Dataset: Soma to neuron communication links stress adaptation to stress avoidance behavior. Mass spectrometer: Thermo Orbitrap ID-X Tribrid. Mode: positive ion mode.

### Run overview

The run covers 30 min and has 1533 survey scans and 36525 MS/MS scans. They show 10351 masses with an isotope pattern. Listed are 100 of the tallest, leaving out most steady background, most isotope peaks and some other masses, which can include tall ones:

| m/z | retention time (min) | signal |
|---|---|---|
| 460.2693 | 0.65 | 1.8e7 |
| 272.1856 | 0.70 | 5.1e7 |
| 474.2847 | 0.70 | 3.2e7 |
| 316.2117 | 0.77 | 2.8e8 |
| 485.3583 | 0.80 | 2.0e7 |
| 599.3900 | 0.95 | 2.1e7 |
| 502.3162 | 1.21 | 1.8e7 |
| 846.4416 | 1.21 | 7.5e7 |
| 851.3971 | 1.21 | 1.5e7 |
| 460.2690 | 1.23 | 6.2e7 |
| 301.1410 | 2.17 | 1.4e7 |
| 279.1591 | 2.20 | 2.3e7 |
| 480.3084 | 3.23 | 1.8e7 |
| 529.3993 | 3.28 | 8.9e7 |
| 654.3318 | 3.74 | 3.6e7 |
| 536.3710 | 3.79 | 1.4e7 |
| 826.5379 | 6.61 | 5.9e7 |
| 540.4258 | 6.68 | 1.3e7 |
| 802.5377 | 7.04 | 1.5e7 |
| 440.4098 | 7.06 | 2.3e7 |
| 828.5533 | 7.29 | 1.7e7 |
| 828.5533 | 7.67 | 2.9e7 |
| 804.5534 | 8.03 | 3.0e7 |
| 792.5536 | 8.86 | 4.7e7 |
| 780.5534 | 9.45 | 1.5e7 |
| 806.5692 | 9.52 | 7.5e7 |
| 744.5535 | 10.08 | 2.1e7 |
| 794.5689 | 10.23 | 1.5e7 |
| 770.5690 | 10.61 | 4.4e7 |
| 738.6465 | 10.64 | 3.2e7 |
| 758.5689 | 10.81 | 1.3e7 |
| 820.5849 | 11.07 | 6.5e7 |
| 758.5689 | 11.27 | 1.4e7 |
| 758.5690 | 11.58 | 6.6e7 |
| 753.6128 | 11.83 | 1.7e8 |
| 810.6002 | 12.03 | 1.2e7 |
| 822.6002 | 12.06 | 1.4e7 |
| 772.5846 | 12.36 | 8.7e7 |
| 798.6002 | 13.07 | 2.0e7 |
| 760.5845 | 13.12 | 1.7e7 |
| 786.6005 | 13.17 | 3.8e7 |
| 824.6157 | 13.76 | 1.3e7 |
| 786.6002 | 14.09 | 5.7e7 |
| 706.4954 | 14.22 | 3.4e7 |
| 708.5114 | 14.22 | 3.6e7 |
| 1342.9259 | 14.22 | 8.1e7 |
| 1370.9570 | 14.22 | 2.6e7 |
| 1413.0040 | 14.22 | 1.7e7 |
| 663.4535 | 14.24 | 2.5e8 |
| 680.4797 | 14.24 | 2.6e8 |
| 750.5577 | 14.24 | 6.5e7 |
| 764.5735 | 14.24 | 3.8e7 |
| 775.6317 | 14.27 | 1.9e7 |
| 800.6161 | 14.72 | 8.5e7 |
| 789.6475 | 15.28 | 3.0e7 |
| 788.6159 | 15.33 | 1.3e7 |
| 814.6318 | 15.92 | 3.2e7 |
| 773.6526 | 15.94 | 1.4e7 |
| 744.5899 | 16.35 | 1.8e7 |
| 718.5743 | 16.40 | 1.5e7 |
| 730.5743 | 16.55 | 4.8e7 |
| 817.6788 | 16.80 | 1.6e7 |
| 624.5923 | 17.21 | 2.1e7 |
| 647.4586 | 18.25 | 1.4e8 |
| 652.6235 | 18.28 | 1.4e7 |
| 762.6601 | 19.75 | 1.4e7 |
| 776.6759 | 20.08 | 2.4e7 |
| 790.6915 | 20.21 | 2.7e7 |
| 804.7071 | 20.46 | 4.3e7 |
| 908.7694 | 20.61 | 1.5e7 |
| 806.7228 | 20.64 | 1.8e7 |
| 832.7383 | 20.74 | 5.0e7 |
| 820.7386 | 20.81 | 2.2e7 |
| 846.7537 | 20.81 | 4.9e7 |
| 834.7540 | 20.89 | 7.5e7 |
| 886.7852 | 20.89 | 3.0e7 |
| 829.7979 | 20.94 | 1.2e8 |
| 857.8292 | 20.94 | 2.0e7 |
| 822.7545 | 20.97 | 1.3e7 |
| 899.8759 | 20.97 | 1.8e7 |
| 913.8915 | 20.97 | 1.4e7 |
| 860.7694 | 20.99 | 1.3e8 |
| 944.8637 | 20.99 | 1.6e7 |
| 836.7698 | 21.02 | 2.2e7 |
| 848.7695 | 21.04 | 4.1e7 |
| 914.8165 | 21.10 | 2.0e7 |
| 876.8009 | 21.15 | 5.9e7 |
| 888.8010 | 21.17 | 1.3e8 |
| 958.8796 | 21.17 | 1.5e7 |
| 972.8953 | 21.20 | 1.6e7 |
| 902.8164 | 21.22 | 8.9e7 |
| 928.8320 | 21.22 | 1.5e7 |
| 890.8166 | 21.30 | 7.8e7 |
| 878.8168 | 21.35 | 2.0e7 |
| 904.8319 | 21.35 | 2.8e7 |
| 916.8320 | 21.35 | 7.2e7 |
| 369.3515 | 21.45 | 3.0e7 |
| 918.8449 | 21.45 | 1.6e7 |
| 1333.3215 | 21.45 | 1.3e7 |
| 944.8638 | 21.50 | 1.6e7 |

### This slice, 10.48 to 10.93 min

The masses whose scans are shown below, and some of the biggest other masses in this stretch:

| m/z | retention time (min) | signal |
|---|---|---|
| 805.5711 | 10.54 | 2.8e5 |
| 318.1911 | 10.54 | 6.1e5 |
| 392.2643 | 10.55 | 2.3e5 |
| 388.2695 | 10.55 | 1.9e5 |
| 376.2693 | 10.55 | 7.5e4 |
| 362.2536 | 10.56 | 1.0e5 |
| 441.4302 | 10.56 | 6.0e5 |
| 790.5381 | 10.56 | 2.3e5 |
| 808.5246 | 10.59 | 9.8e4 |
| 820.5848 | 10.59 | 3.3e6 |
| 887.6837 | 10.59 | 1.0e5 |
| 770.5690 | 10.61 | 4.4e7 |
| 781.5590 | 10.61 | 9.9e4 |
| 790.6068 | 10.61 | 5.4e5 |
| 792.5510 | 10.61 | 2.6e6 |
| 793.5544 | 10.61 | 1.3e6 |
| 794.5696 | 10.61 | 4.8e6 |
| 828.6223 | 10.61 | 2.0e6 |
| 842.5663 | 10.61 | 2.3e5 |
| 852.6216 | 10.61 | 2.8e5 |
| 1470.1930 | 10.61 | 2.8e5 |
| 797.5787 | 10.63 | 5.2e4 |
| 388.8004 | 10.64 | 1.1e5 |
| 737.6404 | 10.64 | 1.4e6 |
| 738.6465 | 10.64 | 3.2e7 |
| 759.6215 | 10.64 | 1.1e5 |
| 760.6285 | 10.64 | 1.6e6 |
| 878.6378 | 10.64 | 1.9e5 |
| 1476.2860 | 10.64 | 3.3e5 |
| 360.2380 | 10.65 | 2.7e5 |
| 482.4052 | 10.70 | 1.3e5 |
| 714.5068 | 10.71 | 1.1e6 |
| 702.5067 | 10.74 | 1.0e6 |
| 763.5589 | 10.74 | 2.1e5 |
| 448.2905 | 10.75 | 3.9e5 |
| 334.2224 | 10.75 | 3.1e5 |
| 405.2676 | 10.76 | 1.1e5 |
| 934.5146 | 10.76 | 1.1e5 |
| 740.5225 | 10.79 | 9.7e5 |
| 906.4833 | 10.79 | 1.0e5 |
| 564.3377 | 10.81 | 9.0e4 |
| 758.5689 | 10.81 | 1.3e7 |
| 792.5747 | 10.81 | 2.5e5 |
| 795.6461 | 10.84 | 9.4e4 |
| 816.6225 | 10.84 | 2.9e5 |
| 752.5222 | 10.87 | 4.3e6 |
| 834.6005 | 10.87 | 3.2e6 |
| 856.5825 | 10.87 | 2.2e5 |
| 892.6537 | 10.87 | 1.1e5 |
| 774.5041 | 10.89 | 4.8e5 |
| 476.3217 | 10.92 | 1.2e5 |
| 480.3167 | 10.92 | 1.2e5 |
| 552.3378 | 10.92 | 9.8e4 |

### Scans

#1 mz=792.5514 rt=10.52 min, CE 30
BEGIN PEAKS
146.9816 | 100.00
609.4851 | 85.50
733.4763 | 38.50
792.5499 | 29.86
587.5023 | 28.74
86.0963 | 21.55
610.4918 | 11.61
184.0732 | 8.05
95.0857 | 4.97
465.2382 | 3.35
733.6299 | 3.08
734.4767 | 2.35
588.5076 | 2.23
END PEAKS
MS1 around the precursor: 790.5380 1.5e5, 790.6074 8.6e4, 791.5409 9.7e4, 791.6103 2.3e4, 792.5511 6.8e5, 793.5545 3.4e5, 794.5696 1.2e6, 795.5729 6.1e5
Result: Tentative composition C43H80NNaO8P+. Confidence 0.57.
Peak assignments: m/z 792.5499 C43H80NNaO8P+ (precursor); m/z 733.4763 C40H71NaO8P+; m/z 610.4918 C34H70NNaO4P+; m/z 587.5023 C38H67O4+; m/z 146.9816 C2H5NaO4P+; m/z 95.0857 C7H11+; m/z 86.0963 C5H12N+

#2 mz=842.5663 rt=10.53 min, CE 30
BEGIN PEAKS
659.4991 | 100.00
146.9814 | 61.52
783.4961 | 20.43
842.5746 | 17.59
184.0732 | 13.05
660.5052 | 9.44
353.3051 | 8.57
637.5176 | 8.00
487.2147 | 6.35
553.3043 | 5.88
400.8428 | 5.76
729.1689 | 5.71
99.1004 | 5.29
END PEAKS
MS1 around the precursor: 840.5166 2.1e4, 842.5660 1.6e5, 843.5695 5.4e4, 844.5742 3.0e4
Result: Likely formula C47H82NO8P ([M+Na]+, ion C47H82NNaO8P+). Confidence 0.96. Likely class: Glycerophospholipids.
Peak assignments: m/z 842.5746 C47H82NNaO8P+ (precursor); m/z 553.3043 C31H47NaO5P+; m/z 353.3051 C22H41O3+; m/z 146.9814 C2H5NaO4P+

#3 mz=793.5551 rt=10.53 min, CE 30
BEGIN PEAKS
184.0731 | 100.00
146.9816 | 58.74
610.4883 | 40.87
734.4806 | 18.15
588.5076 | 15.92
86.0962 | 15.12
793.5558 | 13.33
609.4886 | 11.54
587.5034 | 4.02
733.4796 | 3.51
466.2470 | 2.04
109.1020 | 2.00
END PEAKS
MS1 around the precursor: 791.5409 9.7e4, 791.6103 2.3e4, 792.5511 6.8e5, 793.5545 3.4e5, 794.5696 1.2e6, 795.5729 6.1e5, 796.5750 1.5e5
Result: Mass differences fit C3H9N to 734.4806. By mass alone: 86.0962 C5H12N+.

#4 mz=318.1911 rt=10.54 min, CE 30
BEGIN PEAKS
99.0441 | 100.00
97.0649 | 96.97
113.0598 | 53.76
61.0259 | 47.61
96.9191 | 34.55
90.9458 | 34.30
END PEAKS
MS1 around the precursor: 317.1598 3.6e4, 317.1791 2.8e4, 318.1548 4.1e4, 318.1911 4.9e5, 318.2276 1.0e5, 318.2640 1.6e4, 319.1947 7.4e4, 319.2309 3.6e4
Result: Likely formula C15H24O6 ([M+NH4]+, ion C15H28NO6+). Confidence 0.74.
Peak assignments: m/z 113.0598 C6H9O2+; m/z 99.0441 C5H7O2+; m/z 97.0649 C6H9O+

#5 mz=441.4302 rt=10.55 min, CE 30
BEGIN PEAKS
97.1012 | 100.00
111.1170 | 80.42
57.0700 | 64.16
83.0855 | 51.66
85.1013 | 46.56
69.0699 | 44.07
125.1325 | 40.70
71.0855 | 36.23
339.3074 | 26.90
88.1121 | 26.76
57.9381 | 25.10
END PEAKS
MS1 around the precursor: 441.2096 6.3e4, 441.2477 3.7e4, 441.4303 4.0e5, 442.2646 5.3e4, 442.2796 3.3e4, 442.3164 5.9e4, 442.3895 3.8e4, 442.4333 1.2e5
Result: Ion formula C28H57O3+; adduct and structure open. Confidence 0.97.
Peak assignments: m/z 125.1325 C9H17+; m/z 111.1170 C8H15+; m/z 97.1012 C7H13+; m/z 85.1013 C6H13+; m/z 83.0855 C6H11+; m/z 71.0855 C5H11+; m/z 69.0699 C5H9+; m/z 57.0700 C4H9+

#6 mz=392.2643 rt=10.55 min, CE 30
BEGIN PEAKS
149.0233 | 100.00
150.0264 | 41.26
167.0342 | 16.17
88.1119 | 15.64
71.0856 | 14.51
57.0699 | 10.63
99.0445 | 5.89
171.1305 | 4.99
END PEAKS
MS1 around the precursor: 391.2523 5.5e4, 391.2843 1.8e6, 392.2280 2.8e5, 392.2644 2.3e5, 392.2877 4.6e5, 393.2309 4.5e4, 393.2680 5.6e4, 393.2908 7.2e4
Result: By mass alone: 88.1119 C5H14N+, 71.0856 C5H11+, 57.0699 C4H9+. The spectrum may be mixed.

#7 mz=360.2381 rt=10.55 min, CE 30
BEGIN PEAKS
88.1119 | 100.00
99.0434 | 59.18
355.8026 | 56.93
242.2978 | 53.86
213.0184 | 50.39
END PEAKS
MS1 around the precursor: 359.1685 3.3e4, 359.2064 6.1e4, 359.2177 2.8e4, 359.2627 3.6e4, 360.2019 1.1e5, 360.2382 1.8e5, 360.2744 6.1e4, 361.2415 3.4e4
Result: Ion formula C18H34NO6+; adduct and structure open. Some main peaks are unassigned, so the spectrum may be mixed.

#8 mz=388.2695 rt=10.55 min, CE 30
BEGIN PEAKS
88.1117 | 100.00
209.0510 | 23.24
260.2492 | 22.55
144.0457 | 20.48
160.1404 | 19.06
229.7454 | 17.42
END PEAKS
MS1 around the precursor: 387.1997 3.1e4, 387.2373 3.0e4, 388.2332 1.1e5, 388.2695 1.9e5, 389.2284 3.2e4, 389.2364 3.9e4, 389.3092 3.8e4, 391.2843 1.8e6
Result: Candidate ion formulas, none certain: C20H38NO6+, score 0.42. By mass alone: 88.1117 C5H14N+.

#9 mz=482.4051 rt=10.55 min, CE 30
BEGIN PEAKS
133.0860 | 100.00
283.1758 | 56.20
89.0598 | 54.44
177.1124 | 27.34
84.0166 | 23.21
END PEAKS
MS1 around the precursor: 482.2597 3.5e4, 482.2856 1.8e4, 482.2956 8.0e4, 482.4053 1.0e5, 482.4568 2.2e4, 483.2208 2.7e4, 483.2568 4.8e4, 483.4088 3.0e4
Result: [M+NH4]+ of C25H52O7; a weak lead is CCCCCCCCCCCCCOCCOCCOCCOCCOCCOCCO or something close to it. Confidence 0.52. Likely class: Organooxygen compounds. The spectrum may be mixed.
Chance of each structure for C25H52O7 [M+NH4]+: CCCCCCCCCCCCCOCCOCCOCCOCCOCCOCCO, p=45%; other, p=55%

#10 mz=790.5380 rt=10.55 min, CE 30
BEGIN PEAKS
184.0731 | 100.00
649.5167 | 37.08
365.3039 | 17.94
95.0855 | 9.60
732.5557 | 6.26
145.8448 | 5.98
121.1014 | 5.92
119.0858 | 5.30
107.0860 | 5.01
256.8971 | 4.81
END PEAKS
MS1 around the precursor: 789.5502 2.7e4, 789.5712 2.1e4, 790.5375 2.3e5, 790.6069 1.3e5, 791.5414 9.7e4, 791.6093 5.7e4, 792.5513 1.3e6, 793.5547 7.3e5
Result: Ion formula C45H77NO8P+; adduct and structure open. Confidence 0.99.
Peak assignments: m/z 365.3039 C23H41O3+; m/z 184.0731 C5H15NO4P+; m/z 121.1014 C9H13+; m/z 119.0858 C9H11+; m/z 107.0860 C8H11+; m/z 95.0855 C7H11+

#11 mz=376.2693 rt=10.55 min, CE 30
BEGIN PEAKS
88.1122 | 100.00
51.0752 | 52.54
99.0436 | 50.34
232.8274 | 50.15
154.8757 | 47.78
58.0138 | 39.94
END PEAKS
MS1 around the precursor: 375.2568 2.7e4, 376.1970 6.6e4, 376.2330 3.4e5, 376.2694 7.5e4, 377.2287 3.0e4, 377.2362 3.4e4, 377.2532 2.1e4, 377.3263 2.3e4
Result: Tentative composition C19H38NO6+. Some main peaks are unassigned, so the spectrum may be mixed. The spectrum may be mixed.

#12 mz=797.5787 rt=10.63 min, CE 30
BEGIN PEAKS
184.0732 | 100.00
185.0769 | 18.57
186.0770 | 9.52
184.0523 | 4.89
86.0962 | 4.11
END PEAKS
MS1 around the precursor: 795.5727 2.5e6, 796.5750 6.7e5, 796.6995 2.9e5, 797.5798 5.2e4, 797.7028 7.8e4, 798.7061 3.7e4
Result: Likely the lipid PC 36:5 (C44H78NO8P, [M+NH4]+). Confidence 0.75. The spectrum may be mixed.
Peak assignments: m/z 184.0732 C5H15NO4P+; m/z 86.0962 C5H12N+

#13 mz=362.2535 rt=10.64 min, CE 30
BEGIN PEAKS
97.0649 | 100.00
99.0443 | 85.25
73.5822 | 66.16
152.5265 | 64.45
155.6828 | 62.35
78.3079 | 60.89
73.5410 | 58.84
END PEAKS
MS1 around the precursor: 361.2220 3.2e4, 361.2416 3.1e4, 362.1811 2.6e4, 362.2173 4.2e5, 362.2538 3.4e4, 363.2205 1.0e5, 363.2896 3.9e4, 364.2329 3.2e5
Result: Tentative composition C18H36NO6+. Some main peaks are unassigned, so the spectrum may be mixed. The spectrum may be mixed.

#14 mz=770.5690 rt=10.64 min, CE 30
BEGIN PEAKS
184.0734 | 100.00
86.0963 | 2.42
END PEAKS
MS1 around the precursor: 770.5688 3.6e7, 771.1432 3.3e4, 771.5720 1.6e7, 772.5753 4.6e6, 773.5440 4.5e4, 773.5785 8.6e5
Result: Appears at about the same time as scan 1, and the two masses fit one molecule, C43H80NO8P, as [M+Na]+ there and [M+H]+ here. So this ion is probably C43H81NO8P+.
Peak assignments: m/z 184.0734 C5H15NO4P+

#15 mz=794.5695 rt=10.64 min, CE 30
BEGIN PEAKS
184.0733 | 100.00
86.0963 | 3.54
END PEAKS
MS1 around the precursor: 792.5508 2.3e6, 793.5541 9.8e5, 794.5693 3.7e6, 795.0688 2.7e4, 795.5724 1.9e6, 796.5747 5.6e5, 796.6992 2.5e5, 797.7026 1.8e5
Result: Ion formula C45H81NO8P+; adduct and structure open. Confidence 0.99. Likely class: Glycerophospholipids.
Peak assignments: m/z 184.0733 C5H15NO4P+

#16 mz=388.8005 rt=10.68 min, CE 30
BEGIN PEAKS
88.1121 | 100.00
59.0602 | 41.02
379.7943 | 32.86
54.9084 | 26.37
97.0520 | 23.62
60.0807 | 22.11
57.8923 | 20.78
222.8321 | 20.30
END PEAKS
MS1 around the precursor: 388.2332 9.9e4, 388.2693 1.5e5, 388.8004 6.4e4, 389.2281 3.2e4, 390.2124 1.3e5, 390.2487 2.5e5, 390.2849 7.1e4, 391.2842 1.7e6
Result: By mass alone: 88.1121 C5H14N+, 60.0807 C3H10N+, 59.0602 C2H7N2+. The spectrum may be mixed.

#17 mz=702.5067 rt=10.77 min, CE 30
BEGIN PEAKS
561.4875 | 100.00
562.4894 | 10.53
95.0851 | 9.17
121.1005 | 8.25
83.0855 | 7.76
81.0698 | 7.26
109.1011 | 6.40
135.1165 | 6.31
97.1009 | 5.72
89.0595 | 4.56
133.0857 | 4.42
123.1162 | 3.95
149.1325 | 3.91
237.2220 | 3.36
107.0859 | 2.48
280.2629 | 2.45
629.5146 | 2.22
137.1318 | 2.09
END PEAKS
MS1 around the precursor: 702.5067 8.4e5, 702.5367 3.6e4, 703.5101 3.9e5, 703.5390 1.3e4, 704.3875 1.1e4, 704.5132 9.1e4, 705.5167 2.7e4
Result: PE 33:2, C38H72NO8P, [M+H]+; phosphatidylethanolamine by its class-specific fragments. Only the total of carbons and double bonds is known.
Peak assignments: m/z 561.4875 C36H65O4+; m/z 135.1165 C10H15+; m/z 121.1005 C9H13+; m/z 109.1011 C8H13+; m/z 97.1009 C7H13+; m/z 95.0851 C7H11+; m/z 83.0855 C6H11+; m/z 81.0698 C6H9+

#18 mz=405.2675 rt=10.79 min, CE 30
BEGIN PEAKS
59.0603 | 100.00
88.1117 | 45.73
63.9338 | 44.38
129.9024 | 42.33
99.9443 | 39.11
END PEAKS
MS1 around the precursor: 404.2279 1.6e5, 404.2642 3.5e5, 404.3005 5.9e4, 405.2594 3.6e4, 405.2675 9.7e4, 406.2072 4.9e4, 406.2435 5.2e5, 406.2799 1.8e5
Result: Tentative composition C20H38NO7+. What was isolated is the M+1 isotope of that ion.

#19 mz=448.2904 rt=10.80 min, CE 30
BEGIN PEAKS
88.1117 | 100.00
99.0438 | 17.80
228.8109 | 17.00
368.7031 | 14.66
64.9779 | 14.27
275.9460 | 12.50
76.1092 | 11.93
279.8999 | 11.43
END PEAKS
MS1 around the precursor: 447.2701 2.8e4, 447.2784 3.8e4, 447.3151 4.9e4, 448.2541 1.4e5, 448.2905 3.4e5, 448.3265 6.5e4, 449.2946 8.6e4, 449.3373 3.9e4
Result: Candidate ion formulas, none certain: C22H42NO8+, score 0.48. By mass alone: 99.0438 C5H7O2+, 88.1117 C5H14N+.

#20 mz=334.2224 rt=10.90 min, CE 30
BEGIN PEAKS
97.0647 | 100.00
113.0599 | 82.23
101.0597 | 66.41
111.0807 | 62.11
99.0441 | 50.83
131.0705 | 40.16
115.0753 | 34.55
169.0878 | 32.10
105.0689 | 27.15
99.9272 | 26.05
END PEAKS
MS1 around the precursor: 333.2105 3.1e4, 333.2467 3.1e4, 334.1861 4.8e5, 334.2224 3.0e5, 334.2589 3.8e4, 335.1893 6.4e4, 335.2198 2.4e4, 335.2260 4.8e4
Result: Ion formula C16H32NO6+; adduct and structure open. Confidence 0.96.
Peak assignments: m/z 169.0878 C12H11N+•; m/z 131.0705 C6H11O3+; m/z 115.0753 C6H11O2+; m/z 113.0599 C6H9O2+; m/z 111.0807 C7H11O+; m/z 105.0689 C8H9+; m/z 101.0597 C5H9O2+; m/z 99.0441 C5H7O2+; m/z 97.0647 C6H9O+

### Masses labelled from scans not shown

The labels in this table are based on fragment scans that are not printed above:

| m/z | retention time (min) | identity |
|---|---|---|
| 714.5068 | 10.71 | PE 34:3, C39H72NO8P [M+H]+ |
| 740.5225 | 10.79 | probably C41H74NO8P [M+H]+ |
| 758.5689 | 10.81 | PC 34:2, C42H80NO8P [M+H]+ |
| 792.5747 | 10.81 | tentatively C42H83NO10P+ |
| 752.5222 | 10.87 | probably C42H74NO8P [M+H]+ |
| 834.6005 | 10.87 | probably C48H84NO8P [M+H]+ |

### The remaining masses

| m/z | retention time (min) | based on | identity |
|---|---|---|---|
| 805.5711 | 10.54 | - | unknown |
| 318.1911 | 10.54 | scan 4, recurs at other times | probably C15H24O6 [M+NH4]+ (perhaps background, or a peak's tail) |
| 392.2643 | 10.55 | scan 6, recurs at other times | unknown (perhaps background, or a peak's tail) |
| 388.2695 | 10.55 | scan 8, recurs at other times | unknown (perhaps background, or a peak's tail) |
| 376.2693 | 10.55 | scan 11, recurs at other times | tentatively C19H38NO6+ (the spectrum may be mixed) (perhaps background, or a peak's tail) |
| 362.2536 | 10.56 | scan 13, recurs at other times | tentatively C18H36NO6+ (the spectrum may be mixed) (perhaps background, or a peak's tail) |
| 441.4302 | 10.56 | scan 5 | C28H57O3+ |
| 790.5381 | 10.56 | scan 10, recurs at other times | C45H77NO8P+ (perhaps background, or a peak's tail) |
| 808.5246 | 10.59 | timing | probably [M+K]+ of the molecule that gives 770.5690 (C43H80NO8P) |
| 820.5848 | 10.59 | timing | probably [M+H]+ of the molecule that gives 842.5663 (C47H82NO8P) |
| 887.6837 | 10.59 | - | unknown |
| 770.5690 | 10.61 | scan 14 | probably C43H80NO8P [M+H]+ |
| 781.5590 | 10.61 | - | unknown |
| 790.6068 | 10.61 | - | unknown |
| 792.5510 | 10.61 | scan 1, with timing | probably [M+Na]+ of the molecule that gives 770.5690 (C43H80NO8P) |
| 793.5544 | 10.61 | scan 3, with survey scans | probably an isotope peak of 792.5510 |
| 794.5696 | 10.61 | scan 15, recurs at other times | C45H81NO8P+ (perhaps background, or a peak's tail) |
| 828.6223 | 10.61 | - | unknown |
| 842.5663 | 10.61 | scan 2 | probably C47H82NO8P [M+Na]+ |
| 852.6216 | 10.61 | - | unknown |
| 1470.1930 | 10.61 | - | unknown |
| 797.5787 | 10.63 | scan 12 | likely PC 36:5, C44H78NO8P [M+NH4]+ (the spectrum may be mixed) |
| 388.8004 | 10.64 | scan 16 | unknown |
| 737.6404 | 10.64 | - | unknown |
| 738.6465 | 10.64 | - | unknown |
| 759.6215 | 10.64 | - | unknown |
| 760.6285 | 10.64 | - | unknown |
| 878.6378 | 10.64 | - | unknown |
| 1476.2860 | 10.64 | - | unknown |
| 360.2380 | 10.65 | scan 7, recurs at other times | probably C18H34NO6+ (the spectrum may be mixed) (perhaps background, or a peak's tail) |
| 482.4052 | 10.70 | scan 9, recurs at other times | tentatively CCCCCCCCCCCCCOCCOCCOCCOCCOCCOCCO or an isomer, C25H52O7 [M+NH4]+ (the spectrum may be mixed), usually a lab contaminant (perhaps background, or a peak's tail) |
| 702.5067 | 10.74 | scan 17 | PE 33:2, C38H72NO8P [M+H]+ |
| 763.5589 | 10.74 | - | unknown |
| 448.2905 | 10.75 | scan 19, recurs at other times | unknown (perhaps background, or a peak's tail) |
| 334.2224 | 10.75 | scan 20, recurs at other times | C16H32NO6+ (perhaps background, or a peak's tail) |
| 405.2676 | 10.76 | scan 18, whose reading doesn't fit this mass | unknown |
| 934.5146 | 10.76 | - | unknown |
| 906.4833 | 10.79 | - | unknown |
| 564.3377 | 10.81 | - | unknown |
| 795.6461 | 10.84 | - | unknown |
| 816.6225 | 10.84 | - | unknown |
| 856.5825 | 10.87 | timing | probably [M+Na]+ of the molecule that gives 834.6005 (C48H84NO8P) |
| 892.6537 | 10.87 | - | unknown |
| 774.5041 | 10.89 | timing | probably [M+Na]+ of the molecule that gives 752.5222 (C42H74NO8P) |
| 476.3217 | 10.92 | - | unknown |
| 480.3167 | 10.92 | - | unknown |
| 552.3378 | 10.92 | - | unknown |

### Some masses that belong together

- At 10.61 min, 3 masses probably come from one molecule, C43H80NO8P: 770.5690 [M+H]+, 792.5510 [M+Na]+ and 808.5246 [M+K]+.
- At 10.61 min, 2 masses probably come from one molecule, C47H82NO8P: 842.5663 [M+Na]+ and 820.5848 [M+H]+.
- At 10.87 min, 2 masses probably come from one molecule, C42H74NO8P: 752.5222 [M+H]+ and 774.5041 [M+Na]+.
- At 10.87 min, 2 masses probably come from one molecule, C48H84NO8P: 834.6005 [M+H]+ and 856.5825 [M+Na]+.